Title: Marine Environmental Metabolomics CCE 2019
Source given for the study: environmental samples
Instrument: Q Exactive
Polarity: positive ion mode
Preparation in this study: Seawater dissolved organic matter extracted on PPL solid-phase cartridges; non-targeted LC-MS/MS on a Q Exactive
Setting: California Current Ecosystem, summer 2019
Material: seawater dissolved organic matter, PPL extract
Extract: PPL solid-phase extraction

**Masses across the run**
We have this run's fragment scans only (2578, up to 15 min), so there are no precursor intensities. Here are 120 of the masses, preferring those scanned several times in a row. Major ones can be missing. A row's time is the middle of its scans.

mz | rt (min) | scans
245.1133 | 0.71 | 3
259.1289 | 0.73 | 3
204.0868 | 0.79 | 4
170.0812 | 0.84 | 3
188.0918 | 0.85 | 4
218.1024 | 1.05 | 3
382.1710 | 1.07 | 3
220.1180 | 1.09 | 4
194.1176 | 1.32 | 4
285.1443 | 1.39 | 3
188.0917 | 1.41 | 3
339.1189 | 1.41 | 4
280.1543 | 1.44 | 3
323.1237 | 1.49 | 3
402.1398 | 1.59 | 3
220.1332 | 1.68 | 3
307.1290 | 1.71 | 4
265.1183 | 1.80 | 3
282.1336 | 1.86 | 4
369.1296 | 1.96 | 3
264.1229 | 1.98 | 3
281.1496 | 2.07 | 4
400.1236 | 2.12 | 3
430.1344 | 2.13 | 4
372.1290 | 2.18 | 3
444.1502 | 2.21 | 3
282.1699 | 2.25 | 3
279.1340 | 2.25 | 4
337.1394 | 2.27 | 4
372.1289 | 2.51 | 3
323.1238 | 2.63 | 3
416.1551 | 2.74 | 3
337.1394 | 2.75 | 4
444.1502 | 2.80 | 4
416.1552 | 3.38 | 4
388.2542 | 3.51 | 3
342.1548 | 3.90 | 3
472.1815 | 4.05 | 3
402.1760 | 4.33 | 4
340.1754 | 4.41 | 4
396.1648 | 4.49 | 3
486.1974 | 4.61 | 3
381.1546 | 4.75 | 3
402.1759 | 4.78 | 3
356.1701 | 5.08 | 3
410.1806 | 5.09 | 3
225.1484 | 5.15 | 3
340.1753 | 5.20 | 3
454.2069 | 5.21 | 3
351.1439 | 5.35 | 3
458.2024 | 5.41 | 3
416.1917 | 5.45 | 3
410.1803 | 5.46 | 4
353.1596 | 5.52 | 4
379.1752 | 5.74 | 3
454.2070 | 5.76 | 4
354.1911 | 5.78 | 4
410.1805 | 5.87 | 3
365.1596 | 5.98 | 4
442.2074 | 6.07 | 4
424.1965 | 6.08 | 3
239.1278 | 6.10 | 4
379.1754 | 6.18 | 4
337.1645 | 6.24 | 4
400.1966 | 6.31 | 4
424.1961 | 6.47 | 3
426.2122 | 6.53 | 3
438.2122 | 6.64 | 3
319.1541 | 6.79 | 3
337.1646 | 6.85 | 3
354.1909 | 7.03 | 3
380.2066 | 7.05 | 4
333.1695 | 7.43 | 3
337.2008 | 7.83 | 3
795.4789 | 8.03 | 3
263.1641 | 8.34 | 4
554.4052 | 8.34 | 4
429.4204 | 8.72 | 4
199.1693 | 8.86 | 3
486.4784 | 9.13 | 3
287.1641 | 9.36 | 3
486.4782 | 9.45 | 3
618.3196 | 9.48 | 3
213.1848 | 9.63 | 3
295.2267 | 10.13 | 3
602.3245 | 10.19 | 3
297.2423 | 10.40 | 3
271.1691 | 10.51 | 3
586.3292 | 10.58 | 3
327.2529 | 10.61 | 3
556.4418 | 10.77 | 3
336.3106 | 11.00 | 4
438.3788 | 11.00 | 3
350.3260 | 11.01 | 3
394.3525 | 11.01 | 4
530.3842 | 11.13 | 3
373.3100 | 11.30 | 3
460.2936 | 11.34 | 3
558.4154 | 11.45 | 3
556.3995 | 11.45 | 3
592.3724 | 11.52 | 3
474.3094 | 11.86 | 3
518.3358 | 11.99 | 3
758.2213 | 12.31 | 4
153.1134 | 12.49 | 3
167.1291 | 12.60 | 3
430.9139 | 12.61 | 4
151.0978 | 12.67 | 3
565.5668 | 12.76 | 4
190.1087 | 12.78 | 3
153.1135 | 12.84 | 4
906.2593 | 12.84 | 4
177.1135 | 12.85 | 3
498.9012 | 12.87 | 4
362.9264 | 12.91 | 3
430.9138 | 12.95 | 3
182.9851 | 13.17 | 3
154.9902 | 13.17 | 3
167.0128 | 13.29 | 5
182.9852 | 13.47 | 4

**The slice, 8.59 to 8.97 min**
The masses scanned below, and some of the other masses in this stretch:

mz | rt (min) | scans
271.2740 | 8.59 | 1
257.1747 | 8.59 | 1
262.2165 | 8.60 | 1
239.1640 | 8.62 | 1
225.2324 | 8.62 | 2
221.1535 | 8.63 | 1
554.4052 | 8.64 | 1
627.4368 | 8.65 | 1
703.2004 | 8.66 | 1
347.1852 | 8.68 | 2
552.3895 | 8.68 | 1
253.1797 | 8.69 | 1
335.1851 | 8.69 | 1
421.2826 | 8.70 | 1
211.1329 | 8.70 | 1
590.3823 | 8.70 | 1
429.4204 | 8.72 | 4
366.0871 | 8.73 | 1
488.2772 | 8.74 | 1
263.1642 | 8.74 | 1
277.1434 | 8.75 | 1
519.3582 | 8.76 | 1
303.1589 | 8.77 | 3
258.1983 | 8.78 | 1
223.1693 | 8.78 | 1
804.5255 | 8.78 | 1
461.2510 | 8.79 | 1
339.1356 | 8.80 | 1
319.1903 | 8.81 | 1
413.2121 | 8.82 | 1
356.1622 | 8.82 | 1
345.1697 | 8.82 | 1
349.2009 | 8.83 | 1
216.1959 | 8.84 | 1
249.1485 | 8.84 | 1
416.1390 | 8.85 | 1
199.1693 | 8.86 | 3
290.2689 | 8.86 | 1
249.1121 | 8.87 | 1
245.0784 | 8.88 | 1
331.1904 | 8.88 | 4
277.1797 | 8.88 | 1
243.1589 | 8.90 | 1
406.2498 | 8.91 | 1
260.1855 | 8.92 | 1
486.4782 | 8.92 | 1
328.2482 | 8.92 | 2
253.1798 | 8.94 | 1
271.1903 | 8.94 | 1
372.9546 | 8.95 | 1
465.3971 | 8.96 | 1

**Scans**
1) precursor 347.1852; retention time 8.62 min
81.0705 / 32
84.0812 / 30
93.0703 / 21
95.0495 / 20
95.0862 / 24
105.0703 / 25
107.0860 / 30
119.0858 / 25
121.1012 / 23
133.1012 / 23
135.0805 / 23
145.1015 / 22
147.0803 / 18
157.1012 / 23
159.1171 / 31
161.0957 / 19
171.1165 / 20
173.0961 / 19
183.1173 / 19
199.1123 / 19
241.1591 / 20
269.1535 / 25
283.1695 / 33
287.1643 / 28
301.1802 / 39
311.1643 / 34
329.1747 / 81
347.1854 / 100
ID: Losses from the precursor: H2O to 329.1747, 2 H2O to 311.1643, CH2O2 to 301.1802, CH2O2 + H2O to 283.1695. Small ions: 159.1171 C12H15+, 157.1012 C12H13+, 135.0805 C9H11O+, 119.0858 C9H11+, 107.0860 C8H11+, 105.0703 C8H9+, 95.0862 C7H11+, 95.0495 C6H7O+, 93.0703 C7H9+, 84.0812 C5H10N+, 81.0705 C6H9+. No confident formula. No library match.

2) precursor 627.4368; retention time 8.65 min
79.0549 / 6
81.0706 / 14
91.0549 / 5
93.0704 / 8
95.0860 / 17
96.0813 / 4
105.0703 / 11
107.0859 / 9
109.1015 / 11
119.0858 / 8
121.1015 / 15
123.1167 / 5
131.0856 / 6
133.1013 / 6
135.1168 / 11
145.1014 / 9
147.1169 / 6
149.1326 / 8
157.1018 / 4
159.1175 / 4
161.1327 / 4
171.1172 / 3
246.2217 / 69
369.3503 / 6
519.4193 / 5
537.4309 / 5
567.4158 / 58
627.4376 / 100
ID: Tentative formulas, best first: C37H59N2O6+ 0.66. Assuming C37H59N2O6+: peaks explained: 567.4158 C35H55N2O4+, 537.4309 C36H57O3+, 246.2217 C17H28N+, 171.1172 C13H15+, 161.1327 C12H17+, 159.1175 C12H15+, 157.1018 C12H13+, 149.1326 C11H17+, 147.1169 C11H15+, 135.1168 C10H15+, 131.0856 C10H11+, 123.1167 C9H15+, 119.0858 C9H11+, 109.1015 C8H13+, 107.0859 C8H11+, 105.0703 C8H9+, 96.0813 C6H10N+, 95.0860 C7H11+, 93.0704 C7H9+, 91.0549 C7H7+, 81.0706 C6H9+, 79.0549 C6H7+. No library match.

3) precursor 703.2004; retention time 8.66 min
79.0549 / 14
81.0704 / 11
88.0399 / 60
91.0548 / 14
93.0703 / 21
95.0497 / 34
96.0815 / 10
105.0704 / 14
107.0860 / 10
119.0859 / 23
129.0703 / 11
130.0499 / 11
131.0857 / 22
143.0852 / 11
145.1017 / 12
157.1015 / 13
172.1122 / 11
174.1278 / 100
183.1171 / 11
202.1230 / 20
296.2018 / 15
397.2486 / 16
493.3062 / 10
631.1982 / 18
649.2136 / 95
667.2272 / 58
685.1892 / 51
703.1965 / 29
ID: Losses from the precursor: HCl to 667.2272. Small ions: 174.1278 C12H16N+, 172.1122 C12H14N+, 157.1015 C12H13+, 131.0857 C10H11+, 130.0499 C5H8NO3+, 129.0703 C10H9+, 119.0859 C9H11+, 107.0860 C8H11+, 105.0704 C8H9+, 96.0815 C6H10N+, 95.0497 C6H7O+, 93.0703 C7H9+, 91.0548 C7H7+, 88.0399 C3H6NO2+, 81.0704 C6H9+, 79.0549 C6H7+. No confident formula. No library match.

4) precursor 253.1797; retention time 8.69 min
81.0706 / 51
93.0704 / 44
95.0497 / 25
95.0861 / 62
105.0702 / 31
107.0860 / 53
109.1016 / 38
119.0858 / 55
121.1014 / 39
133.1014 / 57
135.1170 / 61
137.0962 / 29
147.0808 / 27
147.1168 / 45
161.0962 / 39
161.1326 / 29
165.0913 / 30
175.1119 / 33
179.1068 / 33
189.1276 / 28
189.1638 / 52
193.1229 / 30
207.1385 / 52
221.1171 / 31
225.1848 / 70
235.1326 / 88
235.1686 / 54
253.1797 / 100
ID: Likely formula C15H24O3 ([M+H]+, ion C15H25O3+).
Annotated peaks:
- m/z 253.1797 C15H25O3+ (precursor)
- m/z 225.1848 C14H25O2+ (loss of CO)
- m/z 207.1385 C13H19O2+ (loss of C2H6O)
- m/z 193.1229 C12H17O2+ (loss of C3H8O)
- m/z 189.1638 C14H21+ (loss of CH2O2 + H2O)
- m/z 189.1276 C13H17O+
- m/z 179.1068 C11H15O2+ (loss of C4H10O)
- m/z 175.1119 C12H15O+
- m/z 165.0913 C10H13O2+ (loss of C5H12O)
- m/z 161.1326 C12H17+ (loss of C3H8O3)
- m/z 147.1168 C11H15+
- m/z 137.0962 C9H13O+
- m/z 135.1170 C10H15+
- m/z 119.0858 C9H11+
- m/z 109.1016 C8H13+
- m/z 107.0860 C8H11+
- m/z 105.0702 C8H9+
- m/z 95.0861 C7H11+
- m/z 95.0497 C6H7O+
- m/z 93.0704 C7H9+
- m/z 81.0706 C6H9+

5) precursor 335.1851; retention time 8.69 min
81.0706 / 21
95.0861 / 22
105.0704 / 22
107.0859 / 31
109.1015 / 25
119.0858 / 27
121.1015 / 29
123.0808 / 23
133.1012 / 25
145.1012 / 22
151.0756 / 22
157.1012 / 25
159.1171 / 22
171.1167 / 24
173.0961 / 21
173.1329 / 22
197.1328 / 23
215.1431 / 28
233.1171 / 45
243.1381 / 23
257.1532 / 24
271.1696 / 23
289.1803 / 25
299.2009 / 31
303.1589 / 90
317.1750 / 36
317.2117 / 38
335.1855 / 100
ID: The ion is C19H27O5+.
Annotated peaks:
- m/z 335.1855 C19H27O5+ (precursor)
- m/z 317.1750 C19H25O4+ (loss of H2O)
- m/z 289.1803 C18H25O3+ (loss of CH2O2)
- m/z 271.1696 C18H23O2+ (loss of CH2O2 + H2O)
- m/z 243.1381 C16H19O2+ (loss of C3H8O3)
- m/z 233.1171 C14H17O3+
- m/z 215.1431 C15H19O+
- m/z 197.1328 C15H17+
- m/z 173.1329 C13H17+
- m/z 173.0961 C12H13O+
- m/z 171.1167 C13H15+
- m/z 159.1171 C12H15+
- m/z 157.1012 C12H13+
- m/z 151.0756 C9H11O2+
- m/z 123.0808 C8H11O+
- m/z 119.0858 C9H11+
- m/z 109.1015 C8H13+
- m/z 107.0859 C8H11+
- m/z 105.0704 C8H9+
- m/z 95.0861 C7H11+
- m/z 81.0706 C6H9+

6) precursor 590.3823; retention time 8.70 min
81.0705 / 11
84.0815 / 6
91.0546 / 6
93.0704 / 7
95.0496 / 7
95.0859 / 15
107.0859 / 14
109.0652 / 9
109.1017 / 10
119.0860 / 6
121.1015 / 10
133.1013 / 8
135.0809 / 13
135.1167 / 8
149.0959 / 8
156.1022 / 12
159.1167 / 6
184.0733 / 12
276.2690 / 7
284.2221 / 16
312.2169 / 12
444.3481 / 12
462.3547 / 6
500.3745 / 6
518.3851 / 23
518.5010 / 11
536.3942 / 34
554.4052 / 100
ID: Tentative composition C30H57NO8P+. This spectrum alone may not be enough to confirm it.

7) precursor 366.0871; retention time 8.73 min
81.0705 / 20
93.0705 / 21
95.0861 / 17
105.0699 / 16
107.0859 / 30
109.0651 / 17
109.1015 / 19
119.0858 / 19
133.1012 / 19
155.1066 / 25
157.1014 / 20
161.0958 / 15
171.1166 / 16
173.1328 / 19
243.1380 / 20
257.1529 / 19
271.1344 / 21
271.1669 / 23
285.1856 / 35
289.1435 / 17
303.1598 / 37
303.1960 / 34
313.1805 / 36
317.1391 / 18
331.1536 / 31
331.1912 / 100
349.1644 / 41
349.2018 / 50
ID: Small ions: 157.1014 C12H13+, 119.0858 C9H11+, 109.1015 C8H13+, 109.0651 C7H9O+, 107.0859 C8H11+, 105.0699 C8H9+, 95.0861 C7H11+, 93.0705 C7H9+, 81.0705 C6H9+. No confident formula. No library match.

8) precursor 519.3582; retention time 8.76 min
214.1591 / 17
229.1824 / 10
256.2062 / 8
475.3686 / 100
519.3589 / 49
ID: Likely formula C33H46N2O3 ([M+H]+, ion C33H47N2O3+).
Annotated peaks:
- m/z 519.3589 C33H47N2O3+ (precursor)
- m/z 475.3686 C32H47N2O+ (loss of CO2)
- m/z 256.2062 C18H26N+
- m/z 214.1591 C15H20N+

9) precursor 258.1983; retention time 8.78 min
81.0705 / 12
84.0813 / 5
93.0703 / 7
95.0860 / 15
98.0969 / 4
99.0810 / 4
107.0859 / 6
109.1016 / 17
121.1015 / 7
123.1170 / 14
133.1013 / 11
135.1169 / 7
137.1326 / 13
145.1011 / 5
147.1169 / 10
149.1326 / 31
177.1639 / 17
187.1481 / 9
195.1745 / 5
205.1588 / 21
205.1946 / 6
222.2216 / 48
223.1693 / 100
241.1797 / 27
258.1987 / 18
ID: Losses from the precursor: HCl to 222.2216. Small ions: 149.1326 C11H17+, 147.1169 C11H15+, 137.1326 C10H17+, 135.1169 C10H15+, 123.1170 C9H15+, 109.1016 C8H13+, 107.0859 C8H11+, 95.0860 C7H11+, 93.0703 C7H9+, 81.0705 C6H9+. No confident formula. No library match.

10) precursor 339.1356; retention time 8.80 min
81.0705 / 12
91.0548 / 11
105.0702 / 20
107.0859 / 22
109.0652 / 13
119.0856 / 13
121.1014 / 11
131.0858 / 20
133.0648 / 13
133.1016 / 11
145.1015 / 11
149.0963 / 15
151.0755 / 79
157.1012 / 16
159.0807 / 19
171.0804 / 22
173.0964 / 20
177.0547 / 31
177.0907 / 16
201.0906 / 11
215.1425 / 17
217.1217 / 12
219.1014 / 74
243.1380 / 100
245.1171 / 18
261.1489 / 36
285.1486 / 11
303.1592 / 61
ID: Tentative composition C18H24ClO4+. Another ion of the same compound would help confirm this.
Annotated peaks:
- m/z 303.1592 C18H23O4+ (loss of HCl)
- m/z 285.1486 C18H21O3+
- m/z 261.1489 C16H21O3+ (loss of C2H3ClO)
- m/z 245.1171 C15H17O3+ (loss of C3H7ClO)
- m/z 243.1380 C16H19O2+ (loss of C2H5ClO2)
- m/z 219.1014 C13H15O3+
- m/z 201.0906 C13H13O2+
- m/z 177.0907 C11H13O2+
- m/z 177.0547 C10H9O3+
- m/z 173.0964 C12H13O+
- m/z 171.0804 C12H11O+
- m/z 159.0807 C11H11O+
- m/z 157.1012 C12H13+
- m/z 151.0755 C9H11O2+
- m/z 149.0963 C10H13O+
- m/z 133.0648 C9H9O+
- m/z 131.0858 C10H11+
- m/z 119.0856 C9H11+
- m/z 109.0652 C7H9O+
- m/z 107.0859 C8H11+
- m/z 105.0702 C8H9+
- m/z 91.0548 C7H7+
- m/z 81.0705 C6H9+

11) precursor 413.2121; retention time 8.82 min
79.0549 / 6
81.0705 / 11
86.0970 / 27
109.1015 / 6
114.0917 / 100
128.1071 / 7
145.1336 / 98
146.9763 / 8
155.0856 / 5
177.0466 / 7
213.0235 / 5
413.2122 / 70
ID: Small ions: 145.1336 C7H17N2O+, 128.1071 C7H14NO+, 114.0917 C6H12NO+, 109.1015 C8H13+, 86.0970 C5H12N+, 81.0705 C6H9+, 79.0549 C6H7+. Tentative formulas, best first: C22H35Cl2N2O+ 0.08. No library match.

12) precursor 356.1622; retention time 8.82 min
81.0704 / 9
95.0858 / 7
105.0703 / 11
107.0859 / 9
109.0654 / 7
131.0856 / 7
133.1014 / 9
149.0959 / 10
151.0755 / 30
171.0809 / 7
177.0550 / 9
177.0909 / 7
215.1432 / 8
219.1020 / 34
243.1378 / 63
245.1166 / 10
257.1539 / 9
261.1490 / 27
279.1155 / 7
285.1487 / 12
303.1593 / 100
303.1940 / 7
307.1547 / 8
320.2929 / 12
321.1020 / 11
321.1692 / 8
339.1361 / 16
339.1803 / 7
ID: Tentative composition C18H27ClNO4+.
Annotated peaks:
- m/z 339.1361 C18H24ClO4+ (loss of NH3)
- m/z 279.1155 C16H20ClO2+ (loss of C2H7NO2)
- m/z 261.1490 C16H21O3+ (loss of C2H6ClNO)
- m/z 257.1539 C17H21O2+
- m/z 243.1378 C16H19O2+
- m/z 219.1020 C13H15O3+
- m/z 215.1432 C15H19O+
- m/z 177.0909 C11H13O2+
- m/z 177.0550 C10H9O3+
- m/z 171.0809 C12H11O+
- m/z 151.0755 C9H11O2+
- m/z 149.0959 C10H13O+
- m/z 131.0856 C10H11+
- m/z 109.0654 C7H9O+
- m/z 107.0859 C8H11+
- m/z 105.0703 C8H9+
- m/z 95.0858 C7H11+
- m/z 81.0704 C6H9+

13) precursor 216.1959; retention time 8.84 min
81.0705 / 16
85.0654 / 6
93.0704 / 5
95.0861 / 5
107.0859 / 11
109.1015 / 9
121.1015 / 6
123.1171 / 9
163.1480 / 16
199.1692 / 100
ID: The ion is C12H26NO2+. Class: Organooxygen compounds.
Annotated peaks:
- m/z 199.1692 C12H23O2+ (loss of NH3)
- m/z 163.1480 C12H19+ (loss of 2 H2O + NH3)
- m/z 123.1171 C9H15+
- m/z 109.1015 C8H13+
- m/z 107.0859 C8H11+
- m/z 95.0861 C7H11+
- m/z 93.0704 C7H9+
- m/z 85.0654 C5H9O+
- m/z 81.0705 C6H9+

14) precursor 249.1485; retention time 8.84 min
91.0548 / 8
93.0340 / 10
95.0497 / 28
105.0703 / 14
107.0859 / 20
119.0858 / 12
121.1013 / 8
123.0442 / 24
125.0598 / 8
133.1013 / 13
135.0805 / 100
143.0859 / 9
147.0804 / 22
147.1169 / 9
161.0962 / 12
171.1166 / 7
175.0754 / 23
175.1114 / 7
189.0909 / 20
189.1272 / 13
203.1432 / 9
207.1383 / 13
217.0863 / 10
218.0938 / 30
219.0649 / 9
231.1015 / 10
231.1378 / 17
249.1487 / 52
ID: The ion is C15H21O3+.
Annotated peaks:
- m/z 249.1487 C15H21O3+ (precursor)
- m/z 231.1378 C15H19O2+ (loss of H2O)
- m/z 207.1383 C13H19O2+ (loss of C2H2O)
- m/z 203.1432 C14H19O+ (loss of CH2O2)
- m/z 189.1272 C13H17O+ (loss of C2H4O2)
- m/z 189.0909 C12H13O2+ (loss of C3H8O)
- m/z 175.1114 C12H15O+ (loss of C3H6O2)
- m/z 175.0754 C11H11O2+ (loss of C4H10O)
- m/z 171.1166 C13H15+ (loss of C2H6O3)
- m/z 161.0962 C11H13O+ (loss of C4H8O2)
- m/z 147.1169 C11H15+
- m/z 147.0804 C10H11O+
- m/z 143.0859 C11H11+
- m/z 135.0805 C9H11O+
- m/z 125.0598 C7H9O2+
- m/z 123.0442 C7H7O2+
- m/z 119.0858 C9H11+
- m/z 107.0859 C8H11+
- m/z 105.0703 C8H9+
- m/z 95.0497 C6H7O+
- m/z 93.0340 C6H5O+
- m/z 91.0548 C7H7+

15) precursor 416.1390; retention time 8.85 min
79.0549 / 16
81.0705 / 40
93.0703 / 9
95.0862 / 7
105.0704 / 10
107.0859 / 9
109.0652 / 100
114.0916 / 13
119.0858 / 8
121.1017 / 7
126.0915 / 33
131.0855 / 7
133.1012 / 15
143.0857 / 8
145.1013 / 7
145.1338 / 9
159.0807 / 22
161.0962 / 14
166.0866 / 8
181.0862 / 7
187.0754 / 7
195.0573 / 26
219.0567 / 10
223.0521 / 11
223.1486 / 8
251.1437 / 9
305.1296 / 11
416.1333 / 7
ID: Tentative composition C20H28Cl2NO4+.
Annotated peaks:
- m/z 251.1437 C18H19O+
- m/z 223.1486 C17H19+
- m/z 223.0521 C12H12ClO2+
- m/z 195.0573 C11H12ClO+
- m/z 187.0754 C12H11O2+
- m/z 181.0862 C10H13O3+
- m/z 166.0866 C9H12NO2+
- m/z 161.0962 C11H13O+
- m/z 159.0807 C11H11O+
- m/z 143.0857 C11H11+
- m/z 131.0855 C10H11+
- m/z 126.0915 C7H12NO+
- m/z 119.0858 C9H11+
- m/z 114.0916 C6H12NO+
- m/z 109.0652 C7H9O+
- m/z 107.0859 C8H11+
- m/z 105.0704 C8H9+
- m/z 95.0862 C7H11+
- m/z 93.0703 C7H9+
- m/z 81.0705 C6H9+
- m/z 79.0549 C6H7+

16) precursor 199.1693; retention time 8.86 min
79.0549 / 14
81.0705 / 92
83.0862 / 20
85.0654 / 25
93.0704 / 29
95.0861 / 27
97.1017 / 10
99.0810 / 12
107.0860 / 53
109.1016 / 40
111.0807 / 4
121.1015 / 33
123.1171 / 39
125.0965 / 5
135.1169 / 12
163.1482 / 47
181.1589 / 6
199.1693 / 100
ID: The ion is C12H23O2+.
Annotated peaks:
- m/z 199.1693 C12H23O2+ (precursor)
- m/z 181.1589 C12H21O+ (loss of H2O)
- m/z 163.1482 C12H19+ (loss of 2 H2O)
- m/z 135.1169 C10H15+
- m/z 125.0965 C8H13O+ (loss of C4H10O)
- m/z 123.1171 C9H15+ (loss of C3H8O2)
- m/z 111.0807 C7H11O+ (loss of C5H12O)
- m/z 109.1016 C8H13+ (loss of C4H10O2)
- m/z 107.0860 C8H11+
- m/z 99.0810 C6H11O+
- m/z 97.1017 C7H13+
- m/z 95.0861 C7H11+
- m/z 93.0704 C7H9+
- m/z 85.0654 C5H9O+
- m/z 83.0862 C6H11+
- m/z 81.0705 C6H9+
- m/z 79.0549 C6H7+

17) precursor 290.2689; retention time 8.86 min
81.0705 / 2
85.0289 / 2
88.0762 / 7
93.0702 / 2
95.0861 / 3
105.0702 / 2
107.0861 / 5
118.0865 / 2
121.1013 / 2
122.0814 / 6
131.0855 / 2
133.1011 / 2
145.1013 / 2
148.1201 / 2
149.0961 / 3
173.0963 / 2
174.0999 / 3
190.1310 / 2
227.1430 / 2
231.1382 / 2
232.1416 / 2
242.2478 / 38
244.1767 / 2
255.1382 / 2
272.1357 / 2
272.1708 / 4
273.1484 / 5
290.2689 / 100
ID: Tentative composition C16H36NO3+.
Ranked candidates:
- 16-hydroxypalmitic acid, O=C(O)CCCCCCCCCCCCCCCO as [M+NH4]+ (0.10)
- N,N-bis(2-hydroxyethyl)dodecan-1-amine oxide, CCCCCCCCCCCC[N+]([O-])(CCO)CCO as [M+H]+ (0.04)
- none of these (0.86)
Annotated peaks:
- m/z 290.2689 C16H36NO3+ (precursor)
- m/z 242.2478 C15H32NO+ (loss of CH4O2)
- m/z 122.0814 C4H12NO3+
- m/z 118.0865 C5H12NO2+
- m/z 107.0861 C8H11+
- m/z 105.0702 C8H9+
- m/z 95.0861 C7H11+
- m/z 93.0702 C7H9+
- m/z 88.0762 C4H10NO+
- m/z 85.0289 C4H5O2+
- m/z 81.0705 C6H9+

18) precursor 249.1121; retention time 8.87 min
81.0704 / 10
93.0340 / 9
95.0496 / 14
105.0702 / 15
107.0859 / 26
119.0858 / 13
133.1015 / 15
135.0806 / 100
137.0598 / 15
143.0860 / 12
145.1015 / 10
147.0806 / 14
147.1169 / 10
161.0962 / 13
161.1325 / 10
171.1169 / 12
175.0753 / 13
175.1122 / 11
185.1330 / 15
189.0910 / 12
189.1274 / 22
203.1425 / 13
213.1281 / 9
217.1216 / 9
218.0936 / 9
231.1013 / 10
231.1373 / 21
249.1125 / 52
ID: The ion is C14H17O4+.
Annotated peaks:
- m/z 249.1125 C14H17O4+ (precursor)
- m/z 231.1013 C14H15O3+ (loss of H2O)
- m/z 189.0910 C12H13O2+ (loss of C2H4O2)
- m/z 175.1122 C12H15O+ (loss of C2H2O3)
- m/z 175.0753 C11H11O2+ (loss of C3H6O2)
- m/z 171.1169 C13H15+ (loss of CH2O4)
- m/z 161.1325 C12H17+ (loss of C2O4)
- m/z 161.0962 C11H13O+ (loss of C3H4O3)
- m/z 147.1169 C11H15+
- m/z 147.0806 C10H11O+
- m/z 143.0860 C11H11+
- m/z 137.0598 C8H9O2+
- m/z 135.0806 C9H11O+
- m/z 119.0858 C9H11+
- m/z 107.0859 C8H11+
- m/z 105.0702 C8H9+
- m/z 95.0496 C6H7O+
- m/z 93.0340 C6H5O+
- m/z 81.0704 C6H9+

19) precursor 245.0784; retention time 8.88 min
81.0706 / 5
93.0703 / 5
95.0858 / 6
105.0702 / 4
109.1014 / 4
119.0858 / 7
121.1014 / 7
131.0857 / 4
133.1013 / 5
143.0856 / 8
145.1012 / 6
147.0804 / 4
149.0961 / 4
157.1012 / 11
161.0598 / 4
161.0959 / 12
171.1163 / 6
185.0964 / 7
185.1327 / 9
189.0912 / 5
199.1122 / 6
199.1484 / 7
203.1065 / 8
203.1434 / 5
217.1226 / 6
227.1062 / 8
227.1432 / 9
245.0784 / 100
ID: Likely formula C12H14O4 ([M+Na]+, ion C12H14NaO4+).
Annotated peaks:
- m/z 245.0784 C12H14NaO4+ (precursor)
- m/z 161.0959 C11H13O+ (loss of CHNaO3)
- m/z 161.0598 C10H9O2+ (loss of C2H5NaO2)
- m/z 149.0961 C10H13O+ (loss of C2HNaO3)
- m/z 147.0804 C10H11O+ (loss of C2H3NaO3)
- m/z 143.0856 C11H11+
- m/z 131.0857 C10H11+
- m/z 119.0858 C9H11+
- m/z 109.1014 C8H13+
- m/z 105.0702 C8H9+
- m/z 95.0858 C7H11+
- m/z 93.0703 C7H9+
- m/z 81.0706 C6H9+

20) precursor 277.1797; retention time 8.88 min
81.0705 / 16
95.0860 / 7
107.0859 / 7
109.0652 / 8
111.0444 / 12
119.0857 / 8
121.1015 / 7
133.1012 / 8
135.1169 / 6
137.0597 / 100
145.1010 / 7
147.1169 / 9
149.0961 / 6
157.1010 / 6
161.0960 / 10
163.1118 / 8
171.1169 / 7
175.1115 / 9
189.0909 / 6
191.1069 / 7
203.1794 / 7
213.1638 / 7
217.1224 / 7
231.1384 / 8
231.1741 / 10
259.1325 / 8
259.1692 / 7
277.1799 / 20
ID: The ion is C17H25O3+.
Annotated peaks:
- m/z 277.1799 C17H25O3+ (precursor)
- m/z 259.1692 C17H23O2+ (loss of H2O)
- m/z 231.1741 C16H23O+ (loss of CH2O2)
- m/z 231.1384 C15H19O2+ (loss of C2H6O)
- m/z 217.1224 C14H17O2+ (loss of C3H8O)
- m/z 213.1638 C16H21+ (loss of CH2O2 + H2O)
- m/z 203.1794 C15H23+ (loss of C2H2O3)
- m/z 191.1069 C12H15O2+ (loss of C5H10O)
- m/z 189.0909 C12H13O2+ (loss of C5H12O)
- m/z 175.1115 C12H15O+
- m/z 171.1169 C13H15+
- m/z 163.1118 C11H15O+
- m/z 161.0960 C11H13O+
- m/z 157.1010 C12H13+
- m/z 149.0961 C10H13O+
- m/z 147.1169 C11H15+
- m/z 137.0597 C8H9O2+
- m/z 135.1169 C10H15+
- m/z 119.0857 C9H11+
- m/z 111.0444 C6H7O2+
- m/z 109.0652 C7H9O+
- m/z 107.0859 C8H11+
- m/z 95.0860 C7H11+
- m/z 81.0705 C6H9+

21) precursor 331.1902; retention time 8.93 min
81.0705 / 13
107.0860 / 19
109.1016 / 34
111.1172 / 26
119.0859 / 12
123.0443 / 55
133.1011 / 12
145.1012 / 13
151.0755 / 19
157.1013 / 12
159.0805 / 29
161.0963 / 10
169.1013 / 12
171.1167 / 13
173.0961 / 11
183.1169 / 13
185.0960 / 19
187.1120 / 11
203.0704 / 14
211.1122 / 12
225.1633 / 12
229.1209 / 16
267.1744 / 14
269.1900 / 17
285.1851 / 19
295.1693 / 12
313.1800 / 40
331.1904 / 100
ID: The ion is C20H27O4+.
Annotated peaks:
- m/z 331.1904 C20H27O4+ (precursor)
- m/z 313.1800 C20H25O3+ (loss of H2O)
- m/z 295.1693 C20H23O2+ (loss of 2 H2O)
- m/z 285.1851 C19H25O2+ (loss of CH2O2)
- m/z 269.1900 C19H25O+ (loss of CH2O3)
- m/z 267.1744 C19H23O+ (loss of CH2O2 + H2O)
- m/z 211.1122 C15H15O+
- m/z 203.0704 C12H11O3+
- m/z 187.1120 C13H15O+
- m/z 185.0960 C13H13O+
- m/z 183.1169 C14H15+
- m/z 173.0961 C12H13O+
- m/z 171.1167 C13H15+
- m/z 169.1013 C13H13+
- m/z 161.0963 C11H13O+
- m/z 159.0805 C11H11O+
- m/z 157.1013 C12H13+
- m/z 151.0755 C9H11O2+
- m/z 123.0443 C7H7O2+
- m/z 119.0859 C9H11+
- m/z 111.1172 C8H15+
- m/z 109.1016 C8H13+
- m/z 107.0860 C8H11+
- m/z 81.0705 C6H9+

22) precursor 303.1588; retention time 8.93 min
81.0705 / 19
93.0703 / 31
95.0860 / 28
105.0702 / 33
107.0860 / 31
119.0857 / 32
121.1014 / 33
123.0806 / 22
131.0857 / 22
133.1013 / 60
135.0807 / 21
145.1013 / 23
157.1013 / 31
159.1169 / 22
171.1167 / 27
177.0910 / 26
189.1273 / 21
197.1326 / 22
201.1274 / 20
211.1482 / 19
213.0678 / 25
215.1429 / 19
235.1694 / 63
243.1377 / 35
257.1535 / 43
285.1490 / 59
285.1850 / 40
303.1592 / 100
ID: The ion is C18H23O4+.
Annotated peaks:
- m/z 303.1592 C18H23O4+ (precursor)
- m/z 285.1490 C18H21O3+ (loss of H2O)
- m/z 257.1535 C17H21O2+ (loss of CH2O2)
- m/z 215.1429 C15H19O+ (loss of C3H4O3)
- m/z 211.1482 C16H19+ (loss of C2H4O4)
- m/z 201.1274 C14H17O+
- m/z 197.1326 C15H17+
- m/z 189.1273 C13H17O+
- m/z 177.0910 C11H13O2+
- m/z 171.1167 C13H15+
- m/z 159.1169 C12H15+
- m/z 157.1013 C12H13+
- m/z 135.0807 C9H11O+
- m/z 131.0857 C10H11+
- m/z 123.0806 C8H11O+
- m/z 119.0857 C9H11+
- m/z 107.0860 C8H11+
- m/z 105.0702 C8H9+
- m/z 95.0860 C7H11+
- m/z 93.0703 C7H9+
- m/z 81.0705 C6H9+

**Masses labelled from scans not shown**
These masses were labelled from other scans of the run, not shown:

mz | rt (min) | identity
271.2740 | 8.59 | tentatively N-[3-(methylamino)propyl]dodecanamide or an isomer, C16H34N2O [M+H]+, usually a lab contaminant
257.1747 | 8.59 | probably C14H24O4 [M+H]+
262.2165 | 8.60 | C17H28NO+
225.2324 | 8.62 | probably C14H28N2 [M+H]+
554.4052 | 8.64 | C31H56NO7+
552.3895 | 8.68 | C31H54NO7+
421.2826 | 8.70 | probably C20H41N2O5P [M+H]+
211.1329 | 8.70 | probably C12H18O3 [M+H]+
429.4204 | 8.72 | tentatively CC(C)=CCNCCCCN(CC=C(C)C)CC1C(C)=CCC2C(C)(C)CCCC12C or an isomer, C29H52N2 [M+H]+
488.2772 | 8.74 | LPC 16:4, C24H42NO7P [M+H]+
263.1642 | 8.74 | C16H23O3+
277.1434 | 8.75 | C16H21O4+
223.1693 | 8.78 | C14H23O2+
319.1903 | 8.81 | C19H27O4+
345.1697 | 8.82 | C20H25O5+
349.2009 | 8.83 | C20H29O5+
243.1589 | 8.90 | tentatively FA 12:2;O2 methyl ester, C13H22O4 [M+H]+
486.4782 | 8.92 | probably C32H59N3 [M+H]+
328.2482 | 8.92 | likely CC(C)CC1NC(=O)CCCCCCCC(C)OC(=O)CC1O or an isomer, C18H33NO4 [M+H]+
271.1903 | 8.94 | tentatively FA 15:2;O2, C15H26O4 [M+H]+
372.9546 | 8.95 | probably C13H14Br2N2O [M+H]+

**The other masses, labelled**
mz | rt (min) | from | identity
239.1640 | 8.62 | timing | probably [M+H-H2O]+ of the molecule that gives 257.1747 (C14H24O4)
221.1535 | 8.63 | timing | probably [M+H-2H2O]+ of the molecule that gives 257.1747 (C14H24O4)
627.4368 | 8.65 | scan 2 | no label
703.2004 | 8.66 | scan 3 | no label
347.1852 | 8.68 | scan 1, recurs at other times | no label (perhaps background, or a peak's tail)
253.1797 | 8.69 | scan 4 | probably C15H24O3 [M+H]+
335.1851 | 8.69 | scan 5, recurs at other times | C19H27O5+ (perhaps background, or a peak's tail)
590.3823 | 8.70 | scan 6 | tentatively C30H57NO8P+
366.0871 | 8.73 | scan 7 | no label
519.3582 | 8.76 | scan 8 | probably C33H46N2O3 [M+H]+
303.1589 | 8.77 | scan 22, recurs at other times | C18H23O4+ (perhaps background, or a peak's tail)
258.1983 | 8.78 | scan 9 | no label
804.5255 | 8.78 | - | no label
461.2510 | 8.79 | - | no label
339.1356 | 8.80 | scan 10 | tentatively C18H24ClO4+
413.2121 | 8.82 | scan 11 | no label
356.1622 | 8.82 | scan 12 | tentatively C18H27ClNO4+
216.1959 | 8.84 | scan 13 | C12H26NO2+
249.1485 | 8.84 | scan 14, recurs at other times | C15H21O3+ (perhaps background, or a peak's tail)
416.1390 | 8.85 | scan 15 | tentatively C20H28Cl2NO4+
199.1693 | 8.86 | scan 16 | C12H23O2+
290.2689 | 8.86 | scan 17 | tentatively C16H36NO3+
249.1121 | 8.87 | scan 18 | C14H17O4+
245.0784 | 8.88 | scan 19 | probably C12H14O4 [M+Na]+
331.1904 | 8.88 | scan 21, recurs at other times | C20H27O4+ (perhaps background, or a peak's tail)
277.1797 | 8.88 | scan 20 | C17H25O3+
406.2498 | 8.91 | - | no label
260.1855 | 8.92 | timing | probably [M+NH4]+ of the molecule that gives 243.1589 (tentatively FA 12:2;O2 methyl ester)
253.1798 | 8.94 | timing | probably [M+H-H2O]+ of the molecule that gives 271.1903 (tentatively FA 15:2;O2)
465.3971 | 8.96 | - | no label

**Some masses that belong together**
- At 8.59 min, 3 masses probably come from one molecule, C14H24O4: 257.1747 [M+H]+, 239.1640 [M+H-H2O]+ and 221.1535 [M+H-2H2O]+.
- At 8.90 min, 2 masses probably come from one molecule, tentatively FA 12:2;O2 methyl ester (C13H22O4): 243.1589 [M+H]+ and 260.1855 [M+NH4]+.
- At 8.94 min, 2 masses probably come from one molecule, tentatively FA 15:2;O2 (C15H26O4): 271.1903 [M+H]+ and 253.1798 [M+H-H2O]+.